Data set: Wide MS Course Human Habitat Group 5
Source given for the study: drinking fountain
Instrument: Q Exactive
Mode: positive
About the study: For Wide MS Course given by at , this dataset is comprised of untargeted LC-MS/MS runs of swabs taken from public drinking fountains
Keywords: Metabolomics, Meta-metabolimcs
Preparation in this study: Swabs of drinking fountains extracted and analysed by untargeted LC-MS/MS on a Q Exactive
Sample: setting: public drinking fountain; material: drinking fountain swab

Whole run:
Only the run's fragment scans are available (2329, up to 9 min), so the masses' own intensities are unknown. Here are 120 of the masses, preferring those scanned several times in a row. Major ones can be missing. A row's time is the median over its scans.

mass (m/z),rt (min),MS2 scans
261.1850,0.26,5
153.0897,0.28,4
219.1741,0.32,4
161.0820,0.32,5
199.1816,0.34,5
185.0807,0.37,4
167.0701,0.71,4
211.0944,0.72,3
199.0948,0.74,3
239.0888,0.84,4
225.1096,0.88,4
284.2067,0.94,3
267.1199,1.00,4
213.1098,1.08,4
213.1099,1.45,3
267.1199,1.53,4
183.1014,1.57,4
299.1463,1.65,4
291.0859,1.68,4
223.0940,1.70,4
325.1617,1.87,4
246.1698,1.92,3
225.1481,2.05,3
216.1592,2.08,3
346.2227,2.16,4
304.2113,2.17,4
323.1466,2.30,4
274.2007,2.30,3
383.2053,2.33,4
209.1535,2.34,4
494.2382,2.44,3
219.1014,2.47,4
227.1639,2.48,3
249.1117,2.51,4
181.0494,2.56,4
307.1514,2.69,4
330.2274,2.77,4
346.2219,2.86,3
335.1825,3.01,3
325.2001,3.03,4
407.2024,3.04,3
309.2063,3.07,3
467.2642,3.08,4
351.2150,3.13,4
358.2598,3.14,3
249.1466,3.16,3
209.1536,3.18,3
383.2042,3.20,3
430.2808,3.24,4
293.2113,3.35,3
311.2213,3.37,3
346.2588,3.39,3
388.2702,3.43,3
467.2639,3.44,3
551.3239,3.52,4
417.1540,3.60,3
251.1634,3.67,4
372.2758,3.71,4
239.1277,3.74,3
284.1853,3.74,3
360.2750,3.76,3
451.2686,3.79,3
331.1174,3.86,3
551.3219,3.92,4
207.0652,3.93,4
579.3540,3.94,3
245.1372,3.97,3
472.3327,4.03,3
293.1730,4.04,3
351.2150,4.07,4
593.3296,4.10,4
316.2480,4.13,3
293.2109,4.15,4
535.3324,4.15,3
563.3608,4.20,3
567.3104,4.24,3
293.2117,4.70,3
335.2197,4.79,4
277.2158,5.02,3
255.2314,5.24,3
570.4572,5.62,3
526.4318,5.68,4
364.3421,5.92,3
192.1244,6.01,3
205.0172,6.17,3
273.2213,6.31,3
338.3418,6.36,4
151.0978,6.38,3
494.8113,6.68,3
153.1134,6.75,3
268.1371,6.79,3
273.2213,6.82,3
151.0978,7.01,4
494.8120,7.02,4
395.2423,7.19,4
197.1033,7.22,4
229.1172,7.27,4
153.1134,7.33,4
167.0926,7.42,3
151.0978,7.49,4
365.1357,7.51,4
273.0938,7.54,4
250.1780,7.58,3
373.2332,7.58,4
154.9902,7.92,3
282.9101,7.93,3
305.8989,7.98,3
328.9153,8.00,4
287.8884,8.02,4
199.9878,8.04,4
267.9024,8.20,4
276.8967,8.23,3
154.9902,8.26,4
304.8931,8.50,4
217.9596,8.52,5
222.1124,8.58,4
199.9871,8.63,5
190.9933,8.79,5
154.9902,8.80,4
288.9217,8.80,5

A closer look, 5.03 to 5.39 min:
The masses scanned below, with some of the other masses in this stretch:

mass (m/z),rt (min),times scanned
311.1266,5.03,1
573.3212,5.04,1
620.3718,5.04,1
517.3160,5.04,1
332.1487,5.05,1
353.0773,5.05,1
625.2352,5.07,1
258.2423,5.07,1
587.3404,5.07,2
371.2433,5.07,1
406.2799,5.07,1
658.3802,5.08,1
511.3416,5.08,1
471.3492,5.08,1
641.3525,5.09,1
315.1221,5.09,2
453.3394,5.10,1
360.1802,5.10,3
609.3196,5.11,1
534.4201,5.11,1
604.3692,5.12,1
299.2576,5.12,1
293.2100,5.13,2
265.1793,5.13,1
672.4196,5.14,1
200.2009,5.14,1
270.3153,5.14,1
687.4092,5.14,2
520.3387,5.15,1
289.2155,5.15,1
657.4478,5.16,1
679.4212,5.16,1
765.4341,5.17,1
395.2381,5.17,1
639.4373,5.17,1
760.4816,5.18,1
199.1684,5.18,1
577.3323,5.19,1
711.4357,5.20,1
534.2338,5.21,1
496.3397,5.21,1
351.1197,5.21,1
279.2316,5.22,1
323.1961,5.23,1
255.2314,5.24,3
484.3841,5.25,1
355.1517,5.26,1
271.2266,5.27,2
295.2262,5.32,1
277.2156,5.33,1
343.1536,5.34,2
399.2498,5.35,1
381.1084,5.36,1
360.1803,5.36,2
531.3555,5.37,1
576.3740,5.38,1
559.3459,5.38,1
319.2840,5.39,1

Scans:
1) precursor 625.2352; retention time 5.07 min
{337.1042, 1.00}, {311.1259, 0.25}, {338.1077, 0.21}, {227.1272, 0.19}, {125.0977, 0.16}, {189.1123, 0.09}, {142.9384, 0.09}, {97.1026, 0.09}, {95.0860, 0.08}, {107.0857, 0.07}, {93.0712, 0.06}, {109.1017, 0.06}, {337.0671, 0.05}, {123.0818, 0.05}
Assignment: Fragments with one fitting formula: 109.1017 C8H13+, 107.0857 C8H11+, 95.0860 C7H11+. Formula: undetermined. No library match.

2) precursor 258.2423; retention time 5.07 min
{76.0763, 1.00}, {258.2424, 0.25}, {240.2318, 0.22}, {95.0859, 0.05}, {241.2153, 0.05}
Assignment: [M+H]+ of Lauric isopropanolamide (C15H31NO2); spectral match. CCCCCCCCCCCC(=O)NCC(C)O Chain, branch and double-bond positions are not determined. Class: Lipids and lipid-like molecules / Fatty Acyls.
Peak assignments:
  m/z 76.0763 C3H10NO+
  m/z 95.0859 C7H11+
  m/z 240.2318 C15H30NO+
  m/z 258.2424 precursor

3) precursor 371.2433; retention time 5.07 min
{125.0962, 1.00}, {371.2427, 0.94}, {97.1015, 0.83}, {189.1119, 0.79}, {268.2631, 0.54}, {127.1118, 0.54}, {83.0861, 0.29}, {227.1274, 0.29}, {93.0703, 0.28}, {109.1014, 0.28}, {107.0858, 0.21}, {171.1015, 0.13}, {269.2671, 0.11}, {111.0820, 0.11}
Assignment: Likely formula C20H34O6 ([M+H]+, ion C20H35O6+).
Peak assignments:
  m/z 83.0861 C6H11+
  m/z 93.0703 C7H9+
  m/z 97.1015 C7H13+
  m/z 107.0858 C8H11+
  m/z 109.1014 C8H13+
  m/z 127.1118 C8H15O+
  m/z 171.1015 C9H15O3+
  m/z 189.1119 C9H17O4+
  m/z 227.1274 C12H19O4+
  m/z 371.2427 precursor

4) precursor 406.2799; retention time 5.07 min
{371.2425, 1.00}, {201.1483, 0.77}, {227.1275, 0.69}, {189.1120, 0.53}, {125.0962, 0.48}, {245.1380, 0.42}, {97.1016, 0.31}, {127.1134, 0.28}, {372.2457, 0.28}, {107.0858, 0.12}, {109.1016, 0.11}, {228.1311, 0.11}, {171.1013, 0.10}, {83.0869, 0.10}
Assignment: Ion formula probably C20H40NO7+.
Peak assignments:
  m/z 97.1016 C7H13+
  m/z 107.0858 C8H11+
  m/z 109.1016 C8H13+
  m/z 171.1013 C9H15O3+
  m/z 189.1120 C9H17O4+
  m/z 201.1483 C11H21O3+
  m/z 245.1380 C12H21O5+
  m/z 371.2425 C20H35O6+

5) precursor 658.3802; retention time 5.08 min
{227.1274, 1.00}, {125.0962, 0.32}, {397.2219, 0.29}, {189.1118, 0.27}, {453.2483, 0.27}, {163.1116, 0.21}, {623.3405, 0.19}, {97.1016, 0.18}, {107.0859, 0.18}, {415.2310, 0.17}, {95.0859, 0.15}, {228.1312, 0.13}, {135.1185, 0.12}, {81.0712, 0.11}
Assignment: Fragments with one fitting formula: 107.0859 C8H11+, 97.1016 C7H13+, 95.0859 C7H11+. Formula: undetermined. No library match.

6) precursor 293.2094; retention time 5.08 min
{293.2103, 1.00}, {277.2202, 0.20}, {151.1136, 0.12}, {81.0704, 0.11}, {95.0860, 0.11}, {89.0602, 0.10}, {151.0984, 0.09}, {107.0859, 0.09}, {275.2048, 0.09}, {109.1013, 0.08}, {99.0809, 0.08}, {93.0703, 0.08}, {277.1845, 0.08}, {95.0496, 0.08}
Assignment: The ion is C18H29O3+.

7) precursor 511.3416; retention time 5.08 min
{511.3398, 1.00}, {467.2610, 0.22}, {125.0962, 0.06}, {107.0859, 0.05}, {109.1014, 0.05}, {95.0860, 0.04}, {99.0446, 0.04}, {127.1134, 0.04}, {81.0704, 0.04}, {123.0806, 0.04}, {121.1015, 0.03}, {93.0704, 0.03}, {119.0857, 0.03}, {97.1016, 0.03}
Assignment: Ion formula probably C30H48NaO5+.
Peak assignments:
  m/z 81.0704 C6H9+
  m/z 93.0704 C7H9+
  m/z 95.0860 C7H11+
  m/z 97.1016 C7H13+
  m/z 99.0446 C5H7O2+
  m/z 107.0859 C8H11+
  m/z 109.1014 C8H13+
  m/z 119.0857 C9H11+
  m/z 121.1015 C9H13+
  m/z 511.3398 precursor

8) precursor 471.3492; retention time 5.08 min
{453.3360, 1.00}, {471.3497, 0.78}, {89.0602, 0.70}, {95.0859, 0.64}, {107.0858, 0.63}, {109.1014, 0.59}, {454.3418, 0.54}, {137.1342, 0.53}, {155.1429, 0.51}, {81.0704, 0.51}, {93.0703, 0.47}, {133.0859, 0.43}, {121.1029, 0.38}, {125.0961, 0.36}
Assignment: Likely formula C30H46O4 ([M+H]+, ion C30H47O4+).
Peak assignments:
  m/z 81.0704 C6H9+
  m/z 93.0703 C7H9+
  m/z 95.0859 C7H11+
  m/z 107.0858 C8H11+
  m/z 109.1014 C8H13+
  m/z 155.1429 C10H19O+
  m/z 453.3360 C30H45O3+
  m/z 471.3497 precursor

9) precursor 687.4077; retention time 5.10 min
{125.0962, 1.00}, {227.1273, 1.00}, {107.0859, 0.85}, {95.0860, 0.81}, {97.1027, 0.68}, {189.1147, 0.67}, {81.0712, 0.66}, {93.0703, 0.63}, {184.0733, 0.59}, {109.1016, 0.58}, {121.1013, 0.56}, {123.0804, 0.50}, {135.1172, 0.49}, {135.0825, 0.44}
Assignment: Fragments with one fitting formula: 135.1172 C10H15+, 121.1013 C9H13+, 109.1016 C8H13+, 107.0859 C8H11+, 95.0860 C7H11+, 93.0703 C7H9+. Formula: undetermined. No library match.

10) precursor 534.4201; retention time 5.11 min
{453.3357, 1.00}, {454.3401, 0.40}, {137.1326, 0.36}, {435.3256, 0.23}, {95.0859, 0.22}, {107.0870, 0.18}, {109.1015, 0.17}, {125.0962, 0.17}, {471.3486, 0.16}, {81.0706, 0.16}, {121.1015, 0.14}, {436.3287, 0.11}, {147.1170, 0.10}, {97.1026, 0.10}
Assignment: Fragments with one fitting formula: 147.1170 C11H15+, 137.1326 C10H17+, 121.1015 C9H13+, 109.1015 C8H13+, 95.0859 C7H11+, 81.0706 C6H9+. Formula: undetermined. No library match.

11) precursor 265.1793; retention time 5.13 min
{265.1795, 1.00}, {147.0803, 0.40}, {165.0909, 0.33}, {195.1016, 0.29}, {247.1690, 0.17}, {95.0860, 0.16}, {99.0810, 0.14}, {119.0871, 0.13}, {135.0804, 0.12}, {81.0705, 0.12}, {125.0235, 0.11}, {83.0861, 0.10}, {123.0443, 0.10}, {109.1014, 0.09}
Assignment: The ion is C16H25O3+.
Peak assignments:
  m/z 81.0705 C6H9+
  m/z 83.0861 C6H11+
  m/z 95.0860 C7H11+
  m/z 99.0810 C6H11O+
  m/z 109.1014 C8H13+
  m/z 123.0443 C7H7O2+
  m/z 125.0235 C6H5O3+
  m/z 135.0804 C9H11O+
  m/z 147.0803 C10H11O+
  m/z 165.0909 C10H13O2+
  m/z 195.1016 C11H15O3+
  m/z 247.1690 C16H23O2+
  m/z 265.1795 precursor

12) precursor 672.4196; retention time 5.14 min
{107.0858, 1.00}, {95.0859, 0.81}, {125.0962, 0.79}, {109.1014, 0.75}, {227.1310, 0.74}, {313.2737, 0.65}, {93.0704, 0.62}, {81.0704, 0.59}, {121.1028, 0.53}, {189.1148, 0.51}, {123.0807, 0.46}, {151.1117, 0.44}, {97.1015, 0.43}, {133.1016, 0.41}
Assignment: Fragments with one fitting formula: 133.1016 C10H13+, 109.1014 C8H13+, 107.0858 C8H11+, 97.1015 C7H13+, 95.0859 C7H11+, 93.0704 C7H9+, 81.0704 C6H9+. Formula: undetermined. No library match.

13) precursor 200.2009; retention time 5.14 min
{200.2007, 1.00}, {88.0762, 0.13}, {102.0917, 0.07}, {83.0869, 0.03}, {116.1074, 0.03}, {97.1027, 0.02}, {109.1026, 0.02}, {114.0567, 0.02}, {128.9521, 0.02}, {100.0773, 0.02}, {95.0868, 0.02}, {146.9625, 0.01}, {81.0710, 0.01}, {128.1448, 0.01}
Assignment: Tentatively Dodecanamide, CCCCCCCCCCCC(N)=O or a related isomer (C12H25NO, [M+H]+). This scan alone may not settle the call.
Peak assignments:
  m/z 88.0762 C4H10NO+
  m/z 102.0917 C5H12NO+
  m/z 116.1074 C6H14NO+
  m/z 200.2007 precursor

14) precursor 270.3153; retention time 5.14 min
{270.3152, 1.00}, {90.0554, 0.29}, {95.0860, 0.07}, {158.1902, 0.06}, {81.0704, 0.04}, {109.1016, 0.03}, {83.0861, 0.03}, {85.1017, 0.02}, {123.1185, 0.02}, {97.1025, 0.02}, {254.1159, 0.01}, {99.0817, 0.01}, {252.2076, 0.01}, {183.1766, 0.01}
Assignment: The ion is C18H40N+.

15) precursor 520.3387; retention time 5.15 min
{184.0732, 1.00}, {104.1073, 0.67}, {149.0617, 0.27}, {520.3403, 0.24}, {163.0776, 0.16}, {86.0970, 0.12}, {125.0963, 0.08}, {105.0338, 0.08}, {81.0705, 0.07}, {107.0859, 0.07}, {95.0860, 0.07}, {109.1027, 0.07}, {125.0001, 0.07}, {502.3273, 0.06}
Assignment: Level 3: LPC 18:2 | C26H50NO7P | [M+H]+.
Peak assignments:
  m/z 81.0705 C6H9+
  m/z 86.0970 C5H12N+
  m/z 95.0860 C7H11+
  m/z 104.1073 C5H14NO+
  m/z 105.0338 C7H5O+
  m/z 107.0859 C8H11+
  m/z 125.0001 C2H6O4P+
  m/z 184.0732 C5H15NO4P+
  m/z 520.3403 precursor

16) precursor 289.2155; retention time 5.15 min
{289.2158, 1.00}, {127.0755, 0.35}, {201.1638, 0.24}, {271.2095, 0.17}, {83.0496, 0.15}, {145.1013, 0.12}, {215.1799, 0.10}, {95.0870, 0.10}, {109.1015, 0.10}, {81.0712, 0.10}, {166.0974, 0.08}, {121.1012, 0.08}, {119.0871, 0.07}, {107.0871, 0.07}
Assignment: The ion is C19H29O2+.

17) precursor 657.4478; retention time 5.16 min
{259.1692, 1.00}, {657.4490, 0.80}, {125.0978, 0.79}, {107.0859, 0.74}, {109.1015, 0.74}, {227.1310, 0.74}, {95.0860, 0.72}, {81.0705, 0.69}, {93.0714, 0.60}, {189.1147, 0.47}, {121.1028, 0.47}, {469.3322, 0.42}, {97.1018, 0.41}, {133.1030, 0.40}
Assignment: Fragments with one fitting formula: 109.1015 C8H13+, 107.0859 C8H11+, 97.1018 C7H13+, 95.0860 C7H11+, 81.0705 C6H9+. Formula: undetermined. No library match.

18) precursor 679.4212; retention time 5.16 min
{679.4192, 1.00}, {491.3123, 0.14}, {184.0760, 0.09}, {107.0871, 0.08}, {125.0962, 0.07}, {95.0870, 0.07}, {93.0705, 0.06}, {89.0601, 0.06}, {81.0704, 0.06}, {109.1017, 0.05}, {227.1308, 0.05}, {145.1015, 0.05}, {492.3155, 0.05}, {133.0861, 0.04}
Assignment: Fragments with one fitting formula: 145.1015 C11H13+, 133.0861 C6H13O3+, 109.1017 C8H13+, 93.0705 C7H9+, 89.0601 C4H9O2+, 81.0704 C6H9+. Formula: undetermined. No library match.

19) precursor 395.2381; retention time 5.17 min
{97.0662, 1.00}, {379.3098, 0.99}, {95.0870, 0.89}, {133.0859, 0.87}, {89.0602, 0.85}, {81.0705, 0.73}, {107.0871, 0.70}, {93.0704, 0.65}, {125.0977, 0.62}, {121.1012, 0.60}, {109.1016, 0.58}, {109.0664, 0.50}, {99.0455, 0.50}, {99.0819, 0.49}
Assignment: Fragments with one fitting formula: 133.0859 C6H13O3+, 121.1012 C9H13+, 109.1016 C8H13+, 93.0704 C7H9+, 89.0602 C4H9O2+, 81.0705 C6H9+. Formula: undetermined. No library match.

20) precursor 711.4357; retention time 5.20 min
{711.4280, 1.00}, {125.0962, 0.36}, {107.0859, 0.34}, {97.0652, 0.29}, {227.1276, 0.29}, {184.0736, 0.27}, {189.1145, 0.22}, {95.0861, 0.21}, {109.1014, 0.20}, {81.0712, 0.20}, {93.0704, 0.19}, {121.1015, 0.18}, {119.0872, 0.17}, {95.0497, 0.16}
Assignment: Fragments with one fitting formula: 121.1015 C9H13+, 109.1014 C8H13+, 107.0859 C8H11+, 97.0652 C6H9O+, 95.0861 C7H11+, 95.0497 C6H7O+, 93.0704 C7H9+. Formula: undetermined. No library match.

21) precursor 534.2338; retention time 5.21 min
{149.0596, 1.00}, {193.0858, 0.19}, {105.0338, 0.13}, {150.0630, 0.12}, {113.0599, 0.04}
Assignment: Likely formula C27H32O10 ([M+NH4]+, ion C27H36NO10+). Class: Benzene and substituted derivatives.
Candidates for C27H32O10 [M+NH4]+, with the chance of each:
  O=C(CCCC(=O)OCCOCCOC(=O)c1ccccc1)OCCOCCOC(=O)c1ccccc1 (in silico), p=0.17
  CC(CC(=O)OCCOCCOC(=O)c1ccccc1)C(=O)OCCOCCOC(=O)c1ccccc1 (in silico), p=0.03
  not listed, p=0.80
Peak assignments:
  m/z 105.0338 C7H5O+
  m/z 113.0599 C6H9O2+
  m/z 149.0596 C9H9O2+
  m/z 193.0858 C11H13O3+

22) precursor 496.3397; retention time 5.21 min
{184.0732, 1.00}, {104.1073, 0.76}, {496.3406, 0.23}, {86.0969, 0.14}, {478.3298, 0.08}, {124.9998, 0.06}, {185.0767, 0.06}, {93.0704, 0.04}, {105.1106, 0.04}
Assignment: [M+H]+ of LPC 16:0, C24H50NO7P (rule-based lipid annotation).
Peak assignments:
  m/z 86.0969 C5H12N+
  m/z 93.0704 C7H9+
  m/z 104.1073 C5H14NO+
  m/z 124.9998 C2H6O4P+
  m/z 184.0732 C5H15NO4P+
  m/z 478.3298 C24H49NO6P+
  m/z 496.3406 precursor

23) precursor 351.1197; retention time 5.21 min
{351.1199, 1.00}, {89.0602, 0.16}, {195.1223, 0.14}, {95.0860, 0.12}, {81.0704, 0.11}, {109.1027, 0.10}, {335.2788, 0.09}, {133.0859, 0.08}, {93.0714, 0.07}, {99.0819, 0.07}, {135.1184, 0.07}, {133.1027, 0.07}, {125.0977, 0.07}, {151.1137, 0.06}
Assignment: Fragments with one fitting formula: 133.0859 C6H13O3+, 95.0860 C7H11+, 89.0602 C4H9O2+, 81.0704 C6H9+. Formula: undetermined. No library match.

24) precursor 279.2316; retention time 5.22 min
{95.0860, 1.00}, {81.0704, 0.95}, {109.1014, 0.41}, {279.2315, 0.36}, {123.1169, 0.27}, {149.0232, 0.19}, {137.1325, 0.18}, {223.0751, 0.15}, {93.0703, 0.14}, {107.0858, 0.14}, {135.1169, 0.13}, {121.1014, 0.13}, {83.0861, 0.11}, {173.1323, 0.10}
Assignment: Likely the lipid FA 18:3 (C18H30O2, [M+H]+).
Peak assignments:
  m/z 81.0704 C6H9+
  m/z 83.0861 C6H11+
  m/z 93.0703 C7H9+
  m/z 95.0860 C7H11+
  m/z 107.0858 C8H11+
  m/z 109.1014 C8H13+
  m/z 121.1014 C9H13+
  m/z 123.1169 C9H15+
  m/z 135.1169 C10H15+
  m/z 137.1325 C10H17+
  m/z 279.2315 precursor

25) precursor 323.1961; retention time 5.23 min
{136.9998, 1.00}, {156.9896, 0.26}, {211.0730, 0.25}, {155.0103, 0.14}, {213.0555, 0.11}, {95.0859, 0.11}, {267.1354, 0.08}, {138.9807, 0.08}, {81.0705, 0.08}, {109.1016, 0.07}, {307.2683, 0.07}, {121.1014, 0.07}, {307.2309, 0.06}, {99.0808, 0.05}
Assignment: Appears at about the same time as scan 24, and together they fit one molecule, C18H30O2, as [M+H]+ there and [M+2Na-H]+ here. Without that clue: [M+H]+ of C15H31O5P; best candidate, uncertain: butyl 3-dibutoxyphosphorylpropanoate, CCCCOC(=O)CCP(=O)(OCCCC)OCCCC. This scan alone may not settle the call.
Candidates for C15H31O5P [M+H]+, with the chance of each:
  butyl 3-dibutoxyphosphorylpropanoate, CCCCOC(=O)CCP(=O)(OCCCC)OCCCC, p=0.55
  not listed, p=0.45
Peak assignments:
  m/z 81.0705 C6H9+
  m/z 95.0859 C7H11+
  m/z 99.0808 C6H11O+
  m/z 109.1016 C8H13+
  m/z 121.1014 C9H13+
  m/z 136.9998 C3H6O4P+
  m/z 155.0103 C3H8O5P+
  m/z 211.0730 C7H16O5P+
  m/z 267.1354 C11H24O5P+

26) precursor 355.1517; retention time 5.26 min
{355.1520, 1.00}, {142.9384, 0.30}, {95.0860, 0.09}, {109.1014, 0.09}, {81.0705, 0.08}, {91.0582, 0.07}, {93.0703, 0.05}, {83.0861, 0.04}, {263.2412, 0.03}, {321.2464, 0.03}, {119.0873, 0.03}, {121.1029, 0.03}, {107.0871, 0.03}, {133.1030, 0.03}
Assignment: Fragments with one fitting formula: 109.1014 C8H13+, 95.0860 C7H11+, 93.0703 C7H9+, 83.0861 C6H11+, 81.0705 C6H9+. Formula: undetermined. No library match.

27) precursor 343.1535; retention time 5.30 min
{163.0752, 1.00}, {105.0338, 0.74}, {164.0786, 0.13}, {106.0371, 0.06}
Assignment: Likely Di(propylene glycol) dibenzoate, CC(COCC(C)OC(=O)c1ccccc1)OC(=O)c1ccccc1 or a close isomer (C20H22O5, [M+H]+). Class: Benzene and substituted derivatives.
Candidates for C20H22O5 [M+H]+, with the chance of each:
  Di(propylene glycol) dibenzoate, CC(COCC(C)OC(=O)c1ccccc1)OC(=O)c1ccccc1, p=0.31
  2-(2-benzoyloxypropoxy)propyl benzoate, CC(COC(=O)c1ccccc1)OCC(C)OC(=O)c1ccccc1, p=0.11
  3-(3-benzoyloxypropoxy)propyl benzoate, O=C(OCCCOCCCOC(=O)c1ccccc1)c1ccccc1, p=0.10
  2-(1-benzoyloxypropan-2-yloxy)propyl benzoate, CC(COC(=O)c1ccccc1)OC(C)COC(=O)c1ccccc1, p=0.09
  not listed, p=0.39
Peak assignments:
  m/z 105.0338 C7H5O+
  m/z 163.0752 C10H11O2+

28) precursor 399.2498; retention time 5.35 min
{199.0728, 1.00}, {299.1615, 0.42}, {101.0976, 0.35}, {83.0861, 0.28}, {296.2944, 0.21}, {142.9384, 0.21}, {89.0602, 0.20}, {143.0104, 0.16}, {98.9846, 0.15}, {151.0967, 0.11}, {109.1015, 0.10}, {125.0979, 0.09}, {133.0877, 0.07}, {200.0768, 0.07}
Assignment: [M+H]+ of C18H39O7P, probably Tri(butoxyethyl)phosphate, CCCCOCCOP(=O)(OCCOCCCC)OCCOCCCC. Class: Organic phosphoric acids and derivatives.
Candidates for C18H39O7P [M+H]+, with the chance of each:
  Tri(butoxyethyl)phosphate, CCCCOCCOP(=O)(OCCOCCCC)OCCOCCCC, p=0.88
  not listed, p=0.12
Peak assignments:
  m/z 83.0861 C6H11+
  m/z 89.0602 C4H9O2+
  m/z 98.9846 H4O4P+
  m/z 109.1015 C8H13+
  m/z 143.0104 C2H8O5P+
  m/z 151.0967 C6H15O4+
  m/z 199.0728 C6H16O5P+
  m/z 299.1615 C12H28O6P+ from *OP(=O)(OCCOCCCC)OCCOCCCC

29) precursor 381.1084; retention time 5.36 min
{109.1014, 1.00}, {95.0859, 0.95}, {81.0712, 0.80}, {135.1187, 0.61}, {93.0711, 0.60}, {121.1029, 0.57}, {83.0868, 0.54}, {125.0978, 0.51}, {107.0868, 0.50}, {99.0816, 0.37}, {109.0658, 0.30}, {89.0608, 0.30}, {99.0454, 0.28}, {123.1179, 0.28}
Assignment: Appears at about the same time as scan 27, and the two masses fit one molecule, C20H22O5, as [M+H]+ there and [M+K]+ here. From this scan alone: Fragments with one fitting formula: 109.1014 C8H13+, 95.0859 C7H11+. Formula: undetermined. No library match.

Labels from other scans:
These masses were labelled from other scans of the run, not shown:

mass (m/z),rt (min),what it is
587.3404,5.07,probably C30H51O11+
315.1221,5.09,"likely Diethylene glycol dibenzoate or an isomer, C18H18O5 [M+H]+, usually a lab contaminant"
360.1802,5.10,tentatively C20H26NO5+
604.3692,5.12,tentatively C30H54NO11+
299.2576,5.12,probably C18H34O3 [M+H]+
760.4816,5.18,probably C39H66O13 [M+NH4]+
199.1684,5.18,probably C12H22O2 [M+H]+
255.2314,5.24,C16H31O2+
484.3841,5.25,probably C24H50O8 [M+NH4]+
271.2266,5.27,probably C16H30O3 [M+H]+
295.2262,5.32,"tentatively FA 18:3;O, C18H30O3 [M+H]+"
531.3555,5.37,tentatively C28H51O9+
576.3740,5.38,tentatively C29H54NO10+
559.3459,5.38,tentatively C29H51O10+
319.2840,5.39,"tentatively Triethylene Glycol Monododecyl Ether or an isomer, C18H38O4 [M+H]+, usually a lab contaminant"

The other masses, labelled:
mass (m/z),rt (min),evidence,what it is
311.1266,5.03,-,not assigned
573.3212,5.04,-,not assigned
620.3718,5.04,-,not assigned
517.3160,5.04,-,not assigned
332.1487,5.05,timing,"probably [M+NH4]+ of the molecule that gives 315.1221 (likely Diethylene glycol dibenzoate or an isomer), usually a lab contaminant"
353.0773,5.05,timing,"probably [M+K]+ of the molecule that gives 315.1221 (likely Diethylene glycol dibenzoate or an isomer), usually a lab contaminant"
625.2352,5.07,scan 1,not assigned
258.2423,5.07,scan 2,"putatively Lauric isopropanolamide or an isomer, C15H31NO2 [M+H]+"
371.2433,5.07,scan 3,probably C20H34O6 [M+H]+
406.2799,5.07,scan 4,tentatively C20H40NO7+
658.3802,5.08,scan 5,not assigned
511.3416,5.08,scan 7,tentatively C30H48NaO5+
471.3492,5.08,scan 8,probably C30H46O4 [M+H]+
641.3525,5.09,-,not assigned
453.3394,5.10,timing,probably [M+H-H2O]+ of the molecule that gives 471.3492 (C30H46O4)
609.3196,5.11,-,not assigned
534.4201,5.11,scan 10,not assigned
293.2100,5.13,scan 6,probably C18H29O3+
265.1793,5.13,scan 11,C16H25O3+
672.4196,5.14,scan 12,not assigned
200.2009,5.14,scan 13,"tentatively Dodecanamide or an isomer, C12H25NO [M+H]+, usually a lab contaminant"
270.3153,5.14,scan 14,probably C18H40N+
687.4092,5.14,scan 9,not assigned
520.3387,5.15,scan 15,"LPC 18:2, C26H50NO7P [M+H]+"
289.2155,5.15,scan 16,probably C19H29O2+
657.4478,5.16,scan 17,not assigned
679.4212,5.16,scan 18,not assigned
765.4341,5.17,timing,probably [M+Na]+ of the molecule that gives 760.4816 (C39H66O13)
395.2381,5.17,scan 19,not assigned
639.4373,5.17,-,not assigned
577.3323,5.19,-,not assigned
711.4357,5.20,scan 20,not assigned
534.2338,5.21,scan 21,probably C27H32O10 [M+NH4]+
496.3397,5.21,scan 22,"LPC 16:0, C24H50NO7P [M+H]+"
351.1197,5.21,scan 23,not assigned
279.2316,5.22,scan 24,"likely FA 18:3, C18H30O2 [M+H]+"
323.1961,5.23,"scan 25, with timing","tentatively butyl 3-dibutoxyphosphorylpropanoate, C15H31O5P [M+H]+, usually a lab contaminant, though it may just be [M+2Na-H]+ of the molecule that gives 279.2316 (likely FA 18:3)"
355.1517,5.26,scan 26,not assigned
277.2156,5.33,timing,probably [M+H-H2O]+ of the molecule that gives 295.2262 (tentatively FA 18:3;O)
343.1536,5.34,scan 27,"likely Di(propylene glycol) dibenzoate or an isomer, C20H22O5 [M+H]+, usually a lab contaminant"
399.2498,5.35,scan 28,"likely Tri(butoxyethyl)phosphate, C18H39O7P [M+H]+, usually a lab contaminant"
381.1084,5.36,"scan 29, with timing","probably [M+K]+ of the molecule that gives 343.1536 (likely Di(propylene glycol) dibenzoate or an isomer), usually a lab contaminant"
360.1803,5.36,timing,"probably [M+NH4]+ of the molecule that gives 343.1536 (likely Di(propylene glycol) dibenzoate or an isomer), usually a lab contaminant"

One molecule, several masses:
- At 5.08 min, 2 masses probably come from one molecule, C30H46O4: 471.3492 [M+H]+ and 453.3394 [M+H-H2O]+.
- At 5.09 min, 3 masses probably come from one molecule, likely Diethylene glycol dibenzoate or an isomer (C18H18O5), usually a lab contaminant: 315.1221 [M+H]+, 332.1487 [M+NH4]+ and 353.0773 [M+K]+.
- At 5.18 min, 2 masses probably come from one molecule, C39H66O13: 760.4816 [M+NH4]+ and 765.4341 [M+Na]+.
- At 5.32 min, 2 masses probably come from one molecule, tentatively FA 18:3;O (C18H30O3): 295.2262 [M+H]+ and 277.2156 [M+H-H2O]+.
- At 5.34 min, 3 masses probably come from one molecule, likely Di(propylene glycol) dibenzoate or an isomer (C20H22O5), usually a lab contaminant: 343.1536 [M+H]+, 360.1803 [M+NH4]+ and 381.1084 [M+K]+.